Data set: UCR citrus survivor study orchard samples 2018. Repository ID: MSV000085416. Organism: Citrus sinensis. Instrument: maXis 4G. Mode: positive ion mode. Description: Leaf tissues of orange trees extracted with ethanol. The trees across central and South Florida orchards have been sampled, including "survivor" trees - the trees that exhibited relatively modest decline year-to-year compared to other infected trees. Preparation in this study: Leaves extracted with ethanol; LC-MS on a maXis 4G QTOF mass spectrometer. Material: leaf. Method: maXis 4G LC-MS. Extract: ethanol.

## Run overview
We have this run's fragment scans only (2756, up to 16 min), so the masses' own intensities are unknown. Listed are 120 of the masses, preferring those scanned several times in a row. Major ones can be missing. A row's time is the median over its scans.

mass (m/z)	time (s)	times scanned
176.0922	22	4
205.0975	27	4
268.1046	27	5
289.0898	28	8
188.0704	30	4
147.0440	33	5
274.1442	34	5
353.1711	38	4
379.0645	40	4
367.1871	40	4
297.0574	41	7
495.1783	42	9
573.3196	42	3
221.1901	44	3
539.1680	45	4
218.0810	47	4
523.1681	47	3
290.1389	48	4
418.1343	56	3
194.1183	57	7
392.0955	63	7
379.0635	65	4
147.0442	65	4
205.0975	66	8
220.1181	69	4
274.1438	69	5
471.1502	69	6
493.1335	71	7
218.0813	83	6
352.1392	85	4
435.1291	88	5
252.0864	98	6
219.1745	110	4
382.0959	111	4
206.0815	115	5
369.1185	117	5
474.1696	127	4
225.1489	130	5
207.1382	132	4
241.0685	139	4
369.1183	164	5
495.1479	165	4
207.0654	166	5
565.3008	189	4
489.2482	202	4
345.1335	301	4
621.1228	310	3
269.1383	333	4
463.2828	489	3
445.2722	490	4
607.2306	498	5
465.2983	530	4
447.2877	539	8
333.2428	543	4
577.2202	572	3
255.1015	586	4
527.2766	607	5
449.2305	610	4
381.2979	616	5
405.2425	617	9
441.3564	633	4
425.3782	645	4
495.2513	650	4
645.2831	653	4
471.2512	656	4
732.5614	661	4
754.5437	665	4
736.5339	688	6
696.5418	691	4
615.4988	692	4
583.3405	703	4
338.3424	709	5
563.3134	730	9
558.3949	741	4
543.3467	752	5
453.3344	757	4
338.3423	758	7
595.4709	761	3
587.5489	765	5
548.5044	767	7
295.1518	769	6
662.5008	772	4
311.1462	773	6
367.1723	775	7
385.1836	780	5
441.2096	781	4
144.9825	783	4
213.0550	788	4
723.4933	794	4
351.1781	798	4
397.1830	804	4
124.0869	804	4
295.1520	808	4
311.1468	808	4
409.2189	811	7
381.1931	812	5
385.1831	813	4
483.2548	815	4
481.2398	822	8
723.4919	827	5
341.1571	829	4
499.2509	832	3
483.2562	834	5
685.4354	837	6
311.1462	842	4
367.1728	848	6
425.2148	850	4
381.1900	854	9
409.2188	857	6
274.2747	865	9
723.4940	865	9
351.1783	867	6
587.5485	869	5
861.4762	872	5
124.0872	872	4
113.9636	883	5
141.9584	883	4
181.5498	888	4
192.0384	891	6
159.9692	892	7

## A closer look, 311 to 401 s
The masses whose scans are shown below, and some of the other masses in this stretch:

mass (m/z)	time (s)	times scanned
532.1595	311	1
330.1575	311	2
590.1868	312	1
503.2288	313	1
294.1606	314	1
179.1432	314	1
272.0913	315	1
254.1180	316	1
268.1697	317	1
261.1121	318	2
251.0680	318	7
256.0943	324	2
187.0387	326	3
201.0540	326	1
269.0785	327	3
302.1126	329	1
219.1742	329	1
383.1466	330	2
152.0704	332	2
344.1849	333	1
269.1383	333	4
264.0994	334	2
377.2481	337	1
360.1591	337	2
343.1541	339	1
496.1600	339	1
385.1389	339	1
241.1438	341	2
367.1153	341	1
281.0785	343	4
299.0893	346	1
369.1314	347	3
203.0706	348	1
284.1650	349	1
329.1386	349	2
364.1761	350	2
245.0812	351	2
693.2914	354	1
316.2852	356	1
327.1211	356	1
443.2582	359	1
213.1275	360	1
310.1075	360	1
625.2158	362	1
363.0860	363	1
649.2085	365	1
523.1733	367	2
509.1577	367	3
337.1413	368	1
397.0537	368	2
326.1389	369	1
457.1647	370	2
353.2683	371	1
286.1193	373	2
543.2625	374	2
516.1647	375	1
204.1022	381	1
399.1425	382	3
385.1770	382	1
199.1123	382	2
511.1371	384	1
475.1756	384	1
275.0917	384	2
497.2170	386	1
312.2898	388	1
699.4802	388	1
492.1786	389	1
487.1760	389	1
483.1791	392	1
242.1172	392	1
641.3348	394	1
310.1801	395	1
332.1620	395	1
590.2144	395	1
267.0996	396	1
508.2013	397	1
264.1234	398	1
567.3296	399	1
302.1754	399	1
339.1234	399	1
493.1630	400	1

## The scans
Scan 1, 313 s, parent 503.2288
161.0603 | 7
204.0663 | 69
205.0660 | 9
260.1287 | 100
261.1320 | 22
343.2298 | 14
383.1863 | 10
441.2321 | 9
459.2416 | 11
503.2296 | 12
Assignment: Tentative composition C27H35O9+. This scan alone may not settle the call. Much of the strong signal is not assigned to this ion.

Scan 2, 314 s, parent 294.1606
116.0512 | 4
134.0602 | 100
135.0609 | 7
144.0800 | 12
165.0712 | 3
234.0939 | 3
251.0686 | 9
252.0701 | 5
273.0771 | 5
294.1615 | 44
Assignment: Ion C18H20N3O+, likely [M+H]+ of C18H19N3O; structure open. This scan alone may not settle the call.
Peak assignments:
134.0602: C8H8NO+ loss of C10H12N2
144.0800: C10H10N+ loss of C8H10N2O
294.1615: C18H20N3O+ precursor
Structure candidates for C18H19N3O [M+H]+, most likely first:
0.25 N-[2-(1H-indol-3-yl)ethyl]-2-(methylamino)benzamide, CNc1ccccc1C(=O)NCCc1c[nH]c2ccccc12
0.03 2-(2-aminophenyl)-N-[2-(1H-indol-3-yl)ethyl]acetamide, Nc1ccccc1CC(=O)NCCc1c[nH]c2ccccc12 (in silico)
0.72 other

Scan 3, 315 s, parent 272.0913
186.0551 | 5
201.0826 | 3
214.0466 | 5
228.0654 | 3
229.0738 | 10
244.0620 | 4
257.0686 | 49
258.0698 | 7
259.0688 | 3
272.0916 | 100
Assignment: Tentative composition C15H14NO4+. This scan alone may not settle the call.
Peak assignments:
186.0551: C11H8NO2+ loss of C4H6O2
228.0654: C13H10NO3+ loss of C2H4O
229.0738: C13H11NO3+•
257.0686: C14H11NO4+•
272.0916: C15H14NO4+ precursor

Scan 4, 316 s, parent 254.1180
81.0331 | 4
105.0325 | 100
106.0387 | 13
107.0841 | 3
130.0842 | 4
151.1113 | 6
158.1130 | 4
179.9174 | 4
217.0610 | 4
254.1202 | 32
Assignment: Tentative composition C16H16NO2+. This scan alone may not settle the call.
Peak assignments:
105.0325: C7H5O+ loss of C9H11NO
254.1202: C16H16NO2+ precursor

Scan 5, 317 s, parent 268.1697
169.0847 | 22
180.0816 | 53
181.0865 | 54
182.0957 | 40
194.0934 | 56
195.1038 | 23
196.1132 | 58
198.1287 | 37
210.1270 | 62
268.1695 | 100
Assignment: Composition C18H22NO+; not identified further.

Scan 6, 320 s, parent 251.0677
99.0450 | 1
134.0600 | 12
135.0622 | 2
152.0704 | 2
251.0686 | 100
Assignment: Tentative composition C14H12NaO3+. This ion alone may not settle the call.

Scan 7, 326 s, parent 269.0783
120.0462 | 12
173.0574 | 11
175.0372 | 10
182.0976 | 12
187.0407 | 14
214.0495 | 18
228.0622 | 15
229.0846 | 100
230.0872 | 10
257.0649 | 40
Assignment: Tentative composition C14H14NaO4+. This scan alone may not settle the call.

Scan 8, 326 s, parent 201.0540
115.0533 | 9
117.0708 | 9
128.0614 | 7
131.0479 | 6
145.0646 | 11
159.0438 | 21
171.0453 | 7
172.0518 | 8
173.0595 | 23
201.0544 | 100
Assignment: Composition C12H9O3+; not identified further. Possibly formed in the source.
Peak assignments:
115.0533: C9H7+ loss of C3H2O3
117.0708: C9H9+ loss of C3O3
128.0614: C10H8+•
145.0646: C10H9O+ loss of C2O2
159.0438: C10H7O2+ loss of C2H2O
172.0518: C11H8O2+•
173.0595: C11H9O2+ loss of CO
201.0544: C12H9O3+ precursor

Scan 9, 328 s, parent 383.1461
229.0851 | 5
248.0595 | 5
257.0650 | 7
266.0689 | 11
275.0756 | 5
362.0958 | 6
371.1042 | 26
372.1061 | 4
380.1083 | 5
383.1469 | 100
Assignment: Tentative composition C20H24NaO6+. This scan alone may not settle the call.

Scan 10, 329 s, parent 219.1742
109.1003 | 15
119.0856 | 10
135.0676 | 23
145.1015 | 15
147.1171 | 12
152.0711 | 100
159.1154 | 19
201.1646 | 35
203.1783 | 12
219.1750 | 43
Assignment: Composition C15H23O+; not identified further.

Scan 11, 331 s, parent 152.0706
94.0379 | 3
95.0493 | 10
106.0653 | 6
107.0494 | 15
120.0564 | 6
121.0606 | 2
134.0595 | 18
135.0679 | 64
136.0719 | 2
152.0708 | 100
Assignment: Composition C8H10NO2+; not identified further.
Peak assignments:
95.0493: C6H7O+ loss of C2H3NO
106.0653: C7H8N+ loss of CH2O2
107.0494: C7H7O+ loss of CH3NO
134.0595: C8H8NO+ loss of H2O
135.0679: C8H9NO+•
152.0708: C8H10NO2+ precursor

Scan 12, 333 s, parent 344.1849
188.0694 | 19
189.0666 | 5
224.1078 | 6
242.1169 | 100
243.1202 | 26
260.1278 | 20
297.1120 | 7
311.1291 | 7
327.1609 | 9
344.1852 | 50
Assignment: Composition C20H26NO4+; not identified further. This scan alone may not settle the call.
Peak assignments:
224.1078: C15H14NO+ loss of C5H12O3
242.1169: C15H16NO2+ loss of C5H10O2
260.1278: C15H18NO3+ loss of C5H8O
344.1852: C20H26NO4+ precursor

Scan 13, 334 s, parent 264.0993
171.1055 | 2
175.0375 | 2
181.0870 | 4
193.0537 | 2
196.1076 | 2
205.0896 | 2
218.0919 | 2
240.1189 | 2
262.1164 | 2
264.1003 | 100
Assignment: Composition C15H15NNaO2+; not identified further. This ion alone may not settle the call.

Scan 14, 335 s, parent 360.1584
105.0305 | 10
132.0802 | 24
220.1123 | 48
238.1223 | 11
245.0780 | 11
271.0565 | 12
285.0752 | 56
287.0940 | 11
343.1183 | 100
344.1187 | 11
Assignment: Composition C23H22NO3+; not identified further. This scan alone may not settle the call.

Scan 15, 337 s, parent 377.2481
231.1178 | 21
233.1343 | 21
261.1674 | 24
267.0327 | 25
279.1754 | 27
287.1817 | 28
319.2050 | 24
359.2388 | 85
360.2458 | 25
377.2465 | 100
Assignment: Tentative composition C26H33O2+.

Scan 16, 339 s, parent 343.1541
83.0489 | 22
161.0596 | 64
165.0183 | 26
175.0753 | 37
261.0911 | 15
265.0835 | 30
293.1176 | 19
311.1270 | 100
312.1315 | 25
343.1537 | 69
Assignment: Ion C20H23O5+, likely [M+H]+ of C20H22O5; structure open.
Peak assignments:
83.0489: C5H7O+
161.0596: C10H9O2+ loss of C10H14O3
165.0183: C8H5O4+ loss of C12H18O
175.0753: C11H11O2+ loss of C9H12O3
261.0911: C18H13O2+
293.1176: C19H17O3+
311.1270: C19H19O4+ loss of CH4O
343.1537: C20H23O5+ precursor

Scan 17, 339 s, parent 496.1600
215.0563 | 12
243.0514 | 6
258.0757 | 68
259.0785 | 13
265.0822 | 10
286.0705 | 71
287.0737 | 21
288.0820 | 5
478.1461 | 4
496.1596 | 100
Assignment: Ion C26H26NO9+, likely [M+H]+ of C26H25NO9; structure open.
Peak assignments:
258.0757: C14H12NO4+
286.0705: C15H12NO5+
496.1596: C26H26NO9+ precursor
Structure candidates for C26H25NO9 [M+H]+, most likely first:
0.14 COc1cc(O)c2c(=O)c3ccc4c(c3n(C)c2c1)OC(CO)C(c1cc(OC)c(O)c(OC)c1)O4 (in silico)
0.86 other

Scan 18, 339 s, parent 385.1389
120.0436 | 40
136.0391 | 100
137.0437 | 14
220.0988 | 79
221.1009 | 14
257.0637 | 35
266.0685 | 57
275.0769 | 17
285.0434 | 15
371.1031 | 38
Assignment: Tentative composition C20H21N2O6+.
Peak assignments:
120.0436: C7H6NO+
136.0391: C7H6NO2+
220.0988: C15H12N2+•
266.0685: C15H10N2O3+•

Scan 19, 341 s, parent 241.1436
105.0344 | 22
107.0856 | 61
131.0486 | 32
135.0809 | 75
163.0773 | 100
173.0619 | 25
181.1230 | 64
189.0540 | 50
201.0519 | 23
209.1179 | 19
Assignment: Tentative composition C13H21O4+. Much of the strong signal is not assigned to this ion.

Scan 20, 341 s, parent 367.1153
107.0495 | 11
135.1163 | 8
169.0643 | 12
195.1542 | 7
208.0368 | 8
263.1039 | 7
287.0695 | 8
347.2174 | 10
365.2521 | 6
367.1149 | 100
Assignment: Tentative composition C19H20NaO6+.

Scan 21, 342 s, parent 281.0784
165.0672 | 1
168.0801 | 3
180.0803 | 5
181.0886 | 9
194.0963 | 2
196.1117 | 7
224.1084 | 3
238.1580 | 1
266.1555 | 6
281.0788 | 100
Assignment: Tentative composition C15H14NaO4+. This scan alone may not settle the call.

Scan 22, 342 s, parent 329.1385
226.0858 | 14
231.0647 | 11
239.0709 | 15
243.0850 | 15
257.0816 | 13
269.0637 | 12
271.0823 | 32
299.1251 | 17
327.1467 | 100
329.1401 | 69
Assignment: Tentative composition C19H21O5+.

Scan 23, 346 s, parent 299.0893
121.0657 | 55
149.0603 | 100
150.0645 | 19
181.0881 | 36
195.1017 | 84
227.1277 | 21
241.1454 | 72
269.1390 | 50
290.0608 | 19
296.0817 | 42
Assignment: Tentative composition C15H16NaO5+. This scan alone may not settle the call. Much of the strong signal is not assigned to this ion.

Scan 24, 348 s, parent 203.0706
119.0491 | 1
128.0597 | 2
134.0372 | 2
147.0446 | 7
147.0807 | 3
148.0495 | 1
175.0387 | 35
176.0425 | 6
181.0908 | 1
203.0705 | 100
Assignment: Ion C12H11O3+, likely [M+H]+ of C12H10O3; structure open. Likely class: Coumarins and derivatives.
Peak assignments:
119.0491: C8H7O+ loss of C4H4O2
147.0446: C9H7O2+ loss of C3H4O
147.0807: C10H11O+ loss of C2O2
175.0387: C10H7O3+ loss of C2H4
203.0705: C12H11O3+ precursor
Structure candidates for C12H10O3 [M+H]+, most likely first:
0.34 7-hydroxy-8-prop-2-enylchromen-2-one, C=CCc1c(O)ccc2ccc(=O)oc12
0.07 8-methyl-8,9-dihydrofuro[2,3-h]chromen-2-one, CC1Cc2c(ccc3ccc(=O)oc23)O1
0.05 6-hydroxy-5-prop-2-enylchromen-4-one, C=CCc1c(O)ccc2occc(=O)c12
0.04 6-hydroxy-5-prop-2-enylchromen-2-one, C=CCc1c(O)ccc2oc(=O)ccc12
0.04 7-allyloxycoumarin, C=CCOc1ccc2ccc(=O)oc2c1
0.46 other

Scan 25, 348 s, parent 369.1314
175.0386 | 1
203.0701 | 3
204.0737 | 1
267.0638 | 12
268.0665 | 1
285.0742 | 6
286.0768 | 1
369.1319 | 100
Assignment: Ion C19H22NaO6+, likely [M+Na]+ of C19H22O6; structure open. Likely class: Coumarins and derivatives.
Peak assignments:
175.0386: C10H7O3+ loss of C9H15NaO3
203.0701: C12H11O3+ loss of C7H11NaO3
285.0742: C14H14NaO5+ loss of C5H8O
369.1319: C19H22NaO6+ precursor
Structure candidates for C19H22O6 [M+Na]+, most likely first:
0.08 CCC(C)C(=O)OC1c2c(ccc3ccc(=O)oc23)OC(C)(C)C1O
0.04 CC(C)CC(=O)OC1c2c(ccc3ccc(=O)oc23)OC(C)(C)C1O
0.04 CCC(C)C(=O)OC1C(O)c2c(ccc3ccc(=O)oc23)OC1(C)C
0.84 other

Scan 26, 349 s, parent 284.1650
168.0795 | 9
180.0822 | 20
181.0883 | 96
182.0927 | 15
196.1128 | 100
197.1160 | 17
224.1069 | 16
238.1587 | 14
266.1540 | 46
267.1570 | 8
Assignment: Ion C18H22NO2+, likely [M+H]+ of C18H21NO2; structure open.
Peak assignments:
181.0883: C13H11N+•
196.1128: C14H14N+ loss of C4H8O2
224.1069: C15H14NO+ loss of C3H8O
238.1587: C17H20N+ loss of CH2O2
266.1540: C18H20NO+ loss of H2O

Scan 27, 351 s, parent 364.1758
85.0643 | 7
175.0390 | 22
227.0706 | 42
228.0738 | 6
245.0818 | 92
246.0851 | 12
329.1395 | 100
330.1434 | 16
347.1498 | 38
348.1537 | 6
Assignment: Elutes with scan 25, and the two masses fit one molecule, C19H22O6, as [M+Na]+ there and [M+NH4]+ here. [M+NH4]+ of C19H22O6; a weak lead is CC(C)CC(=O)OC1C(O)c2c(ccc3ccc(=O)oc23)OC1(C)C or something close to it. Likely class: Coumarins and derivatives.
Peak assignments:
85.0643: C5H9O+
175.0390: C10H7O3+ loss of C9H19NO3
245.0818: C14H13O4+ loss of C5H13NO2
329.1395: C19H21O5+ loss of H2O + NH3
347.1498: C19H23O6+ loss of NH3
Structure candidates for C19H22O6 [M+NH4]+, most likely first:
0.34 CC(C)CC(=O)OC1C(O)c2c(ccc3ccc(=O)oc23)OC1(C)C
0.08 CC(C)CC(=O)OC1c2c(ccc3ccc(=O)oc23)OC(C)(C)C1O
0.06 CCC(C)C(=O)OC1C(O)c2c(ccc3ccc(=O)oc23)OC1(C)C
0.03 CCC(C)C(=O)OC1c2c(ccc3ccc(=O)oc23)OC(C)(C)C1O
0.49 other

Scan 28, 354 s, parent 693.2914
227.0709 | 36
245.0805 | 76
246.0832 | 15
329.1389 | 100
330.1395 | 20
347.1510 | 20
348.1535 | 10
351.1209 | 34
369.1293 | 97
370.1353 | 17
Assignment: Appears at about the same time as scan 27, and the two masses fit one molecule, C19H22O6, as [M+NH4]+ there and [2M+H]+ here. That would make the ion C38H45O12+.
Peak assignments:
227.0709: C14H11O3+
245.0805: C14H13O4+
329.1389: C19H21O5+
351.1209: C21H19O5+
369.1293: C28H17O+

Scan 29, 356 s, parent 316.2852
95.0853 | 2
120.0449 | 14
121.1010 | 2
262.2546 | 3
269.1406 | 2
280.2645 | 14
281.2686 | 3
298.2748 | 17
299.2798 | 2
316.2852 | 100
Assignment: Composition C18H38NO3+; not identified further.
Peak assignments:
95.0853: C7H11+
121.1010: C9H13+
280.2645: C18H34NO+ loss of 2 H2O
298.2748: C18H36NO2+ loss of H2O
316.2852: C18H38NO3+ precursor
Structure candidates for C18H37NO3 [M+H]+, most likely first:
0.29 Prosopine, CC(O)CCCCCCCCCCC1CCC(O)C(CO)N1
0.71 other

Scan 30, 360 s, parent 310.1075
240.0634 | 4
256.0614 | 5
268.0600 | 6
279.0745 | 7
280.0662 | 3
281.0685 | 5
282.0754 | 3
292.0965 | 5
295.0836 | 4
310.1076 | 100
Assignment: Composition C18H16NO4+; not identified further.
Peak assignments:
256.0614: C14H10NO4+ loss of C4H6
268.0600: C15H10NO4+ loss of C3H6
281.0685: C16H11NO4+•
282.0754: C16H12NO4+ loss of C2H4
292.0965: C18H14NO3+ loss of H2O
295.0836: C17H13NO4+•
310.1076: C18H16NO4+ precursor
Structure candidates for C18H15NO4 [M+H]+, most likely first:
0.29 6,9-dihydroxy-3,3-dimethyl-12H-pyrano[2,3-c]acridin-7-one, CC1(C)C=Cc2c(cc(O)c3c(=O)c4cc(O)ccc4[nH]c23)O1
0.12 atolaphyllidine, CC1(C)C=Cc2c(cc(O)c3c(=O)c4cccc(O)c4[nH]c23)O1
0.06 5,6-dihydroxy-3,3-dimethyl-12H-pyrano[2,3-c]acridin-7-one, CC1(C)C=Cc2c(c(O)c(O)c3c(=O)c4ccccc4[nH]c23)O1
0.03 CC1(C)C=Cc2c(cc3oc4ncccc4c(=O)c3c2CO)O1
0.50 other

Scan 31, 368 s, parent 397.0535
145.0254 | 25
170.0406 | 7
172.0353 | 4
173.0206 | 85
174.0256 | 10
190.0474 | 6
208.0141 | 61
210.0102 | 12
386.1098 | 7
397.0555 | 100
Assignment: C16H11ClF6N2O, [M+H]+: Fluopyram or an isomer (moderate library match). FC(F)(F)c1cnc(CCNC(=O)c2ccccc2C(F)(F)F)c(Cl)c1.
Peak assignments:
145.0254: C7H4F3+
190.0474: C8H7F3NO+
208.0141: C8H6ClF3N+ loss of C8H6F3NO
397.0555: C16H12ClF6N2O+ precursor

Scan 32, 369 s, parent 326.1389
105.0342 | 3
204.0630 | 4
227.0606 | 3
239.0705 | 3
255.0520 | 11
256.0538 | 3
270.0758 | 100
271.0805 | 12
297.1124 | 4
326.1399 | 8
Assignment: Composition C19H20NO4+; not identified further.
Peak assignments:
255.0520: C14H9NO4+•
270.0758: C15H12NO4+ loss of C4H8
326.1399: C19H20NO4+ precursor
Structure candidates for C19H19NO4 [M+H]+, most likely first:
0.22 Junosine, CC(C)=CCc1c(O)cc2c(c1O)c(=O)c1cccc(O)c1n2C
0.10 Buxifoliadine C, COc1cc2[nH]c3c(O)cccc3c(=O)c2c(O)c1CC=C(C)C
0.06 Glycocitrine-I, CC(C)=CCc1c(O)cc(O)c2c(=O)c3cccc(O)c3n(C)c12
0.62 other

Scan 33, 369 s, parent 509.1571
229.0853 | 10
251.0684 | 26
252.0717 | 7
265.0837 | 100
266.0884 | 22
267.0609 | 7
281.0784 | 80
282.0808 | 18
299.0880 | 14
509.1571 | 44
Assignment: Ion C29H26NaO7+, likely [M+Na]+ of C29H26O7; structure open. Likely class: Coumarins and derivatives.
Peak assignments:
229.0853: C14H13O3+
251.0684: C14H12NaO3+
265.0837: C15H14NaO3+
281.0784: C15H14NaO4+
299.0880: C15H16NaO5+
509.1571: C29H26NaO7+ precursor

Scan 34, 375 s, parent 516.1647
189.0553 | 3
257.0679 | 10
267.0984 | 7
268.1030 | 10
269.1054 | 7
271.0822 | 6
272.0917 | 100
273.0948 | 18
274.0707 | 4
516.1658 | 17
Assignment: Composition C29H26NO8+; not identified further. Likely class: Quinolines and derivatives.
Peak assignments:
257.0679: C14H11NO4+•
271.0822: C12H15O7+
272.0917: C15H14NO4+
516.1658: C29H26NO8+ precursor

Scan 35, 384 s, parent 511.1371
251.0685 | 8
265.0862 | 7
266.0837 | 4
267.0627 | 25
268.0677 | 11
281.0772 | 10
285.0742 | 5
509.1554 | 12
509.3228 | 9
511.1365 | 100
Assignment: Tentative composition C28H24NaO8+.
Peak assignments:
251.0685: C14H12NaO3+
265.0862: C17H13O3+
267.0627: C14H12NaO4+
281.0772: C15H14NaO4+
285.0742: C14H14NaO5+
511.1365: C28H24NaO8+ precursor

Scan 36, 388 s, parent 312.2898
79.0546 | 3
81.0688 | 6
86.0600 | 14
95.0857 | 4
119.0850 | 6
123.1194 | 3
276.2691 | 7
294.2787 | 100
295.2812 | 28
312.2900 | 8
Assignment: Ion C19H38NO2+, likely [M+H]+ of C19H37NO2; structure open.
Peak assignments:
86.0600: C4H8NO+
95.0857: C7H11+
119.0850: C9H11+
276.2691: C19H34N+ loss of 2 H2O
294.2787: C19H36NO+ loss of H2O
312.2900: C19H38NO2+ precursor

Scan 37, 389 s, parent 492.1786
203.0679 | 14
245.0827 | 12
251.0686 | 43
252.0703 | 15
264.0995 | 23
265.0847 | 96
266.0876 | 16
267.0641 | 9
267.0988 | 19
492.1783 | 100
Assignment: Candidate ion formulas, none certain: C24H31NO8P+, score 0.21.

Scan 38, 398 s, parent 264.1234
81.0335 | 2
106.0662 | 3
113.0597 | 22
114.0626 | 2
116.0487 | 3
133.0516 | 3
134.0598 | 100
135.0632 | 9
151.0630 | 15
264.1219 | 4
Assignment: Ion C14H18NO4+, likely [M+H]+ of C14H17NO4; structure open.
Peak assignments:
113.0597: C6H9O2+ loss of C8H9NO2
134.0598: C8H8NO+ loss of C6H10O3
151.0630: C8H9NO2+•
264.1219: C14H18NO4+ precursor

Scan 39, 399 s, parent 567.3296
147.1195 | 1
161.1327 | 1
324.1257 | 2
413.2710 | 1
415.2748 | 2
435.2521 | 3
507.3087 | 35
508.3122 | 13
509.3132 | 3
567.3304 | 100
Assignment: Ion C32H48NaO7+, likely [M+Na]+ of C32H48O7; structure open.
Peak assignments:
435.2521: C26H36NaO4+ loss of C6H12O3
507.3087: C30H44NaO5+ loss of C2H4O2
567.3304: C32H48NaO7+ precursor

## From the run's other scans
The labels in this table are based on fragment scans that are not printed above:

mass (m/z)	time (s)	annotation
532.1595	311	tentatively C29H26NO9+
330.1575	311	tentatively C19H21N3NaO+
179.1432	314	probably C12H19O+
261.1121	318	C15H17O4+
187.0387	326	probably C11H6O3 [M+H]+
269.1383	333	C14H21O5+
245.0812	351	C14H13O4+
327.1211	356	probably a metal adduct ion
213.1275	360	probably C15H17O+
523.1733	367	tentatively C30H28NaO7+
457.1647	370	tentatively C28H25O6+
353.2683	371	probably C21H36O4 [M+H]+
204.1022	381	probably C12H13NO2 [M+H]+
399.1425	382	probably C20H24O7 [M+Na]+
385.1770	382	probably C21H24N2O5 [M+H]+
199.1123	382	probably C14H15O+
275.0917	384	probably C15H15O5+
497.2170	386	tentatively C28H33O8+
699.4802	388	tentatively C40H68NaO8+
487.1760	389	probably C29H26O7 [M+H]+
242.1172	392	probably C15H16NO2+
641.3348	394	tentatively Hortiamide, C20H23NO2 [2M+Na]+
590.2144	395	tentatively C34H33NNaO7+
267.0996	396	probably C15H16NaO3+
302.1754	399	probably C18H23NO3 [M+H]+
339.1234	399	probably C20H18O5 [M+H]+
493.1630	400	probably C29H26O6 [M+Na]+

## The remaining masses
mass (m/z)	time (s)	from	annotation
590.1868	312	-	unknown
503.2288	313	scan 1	tentatively C27H35O9+ (the spectrum may be mixed)
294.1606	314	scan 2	probably C18H19N3O [M+H]+
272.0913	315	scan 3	tentatively C15H14NO4+
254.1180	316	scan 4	tentatively C16H16NO2+
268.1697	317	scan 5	probably C18H22NO+
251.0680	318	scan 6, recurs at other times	tentatively C14H12NaO3+ (perhaps background, or a peak's tail)
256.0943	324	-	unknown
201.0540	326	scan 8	probably C12H9O3+
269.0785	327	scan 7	tentatively C14H14NaO4+
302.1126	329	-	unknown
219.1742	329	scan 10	probably C15H23O+
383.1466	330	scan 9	tentatively C20H24NaO6+
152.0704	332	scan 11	C8H10NO2+
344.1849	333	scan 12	probably C20H26NO4+
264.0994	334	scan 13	probably C15H15NNaO2+
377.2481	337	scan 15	tentatively C26H33O2+
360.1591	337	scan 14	probably C23H22NO3+
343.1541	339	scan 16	probably C20H22O5 [M+H]+
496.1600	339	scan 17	probably C26H25NO9 [M+H]+
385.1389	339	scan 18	tentatively C20H21N2O6+
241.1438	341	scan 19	tentatively C13H21O4+ (the spectrum may be mixed)
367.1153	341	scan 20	tentatively C19H20NaO6+
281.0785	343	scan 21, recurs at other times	tentatively C15H14NaO4+ (perhaps background, or a peak's tail)
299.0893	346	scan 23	tentatively C15H16NaO5+ (the spectrum may be mixed)
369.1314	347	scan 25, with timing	probably [M+Na]+ of the molecule that gives 364.1761 (C19H22O6)
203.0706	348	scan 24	probably C12H10O3 [M+H]+
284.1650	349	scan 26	probably C18H21NO2 [M+H]+
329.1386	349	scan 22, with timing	probably [M+H-H2O]+ of the molecule that gives 364.1761 (C19H22O6)
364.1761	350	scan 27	tentatively CC(C)CC(=O)OC1C(O)c2c(ccc3ccc(=O)oc23)OC1(C)C or an isomer, C19H22O6 [M+NH4]+
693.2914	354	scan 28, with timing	probably [2M+H]+ of the molecule that gives 364.1761 (C19H22O6)
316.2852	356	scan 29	C18H38NO3+
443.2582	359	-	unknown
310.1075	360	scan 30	C18H16NO4+
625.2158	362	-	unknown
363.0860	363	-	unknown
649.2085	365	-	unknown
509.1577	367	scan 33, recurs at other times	probably C29H26O7 [M+Na]+ (perhaps background, or a peak's tail)
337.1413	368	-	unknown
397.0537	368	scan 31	tentatively Fluopyram or an isomer, C16H11ClF6N2O [M+H]+
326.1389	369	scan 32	C19H20NO4+
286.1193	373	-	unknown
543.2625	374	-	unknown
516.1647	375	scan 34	C29H26NO8+
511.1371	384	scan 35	tentatively C28H24NaO8+
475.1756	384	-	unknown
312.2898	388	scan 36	probably C19H37NO2 [M+H]+
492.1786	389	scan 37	unknown
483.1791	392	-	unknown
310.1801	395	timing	probably [M+H]+ of the molecule that gives 641.3348 (tentatively Hortiamide)
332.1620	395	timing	probably [M+Na]+ of the molecule that gives 641.3348 (tentatively Hortiamide)
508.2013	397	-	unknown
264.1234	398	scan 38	probably C14H17NO4 [M+H]+
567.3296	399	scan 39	probably C32H48O7 [M+Na]+

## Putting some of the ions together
- At 350 s, 4 masses probably come from one molecule, tentatively CC(C)CC(=O)OC1C(O)c2c(ccc3ccc(=O)oc23)OC1(C)C or an isomer (C19H22O6): 364.1761 [M+NH4]+, 369.1314 [M+Na]+, 329.1386 [M+H-H2O]+ and 693.2914 [2M+H]+.
- At 394 s, 3 masses probably come from one molecule, tentatively Hortiamide (C20H23NO2): 641.3348 [2M+Na]+, 310.1801 [M+H]+ and 332.1620 [M+Na]+.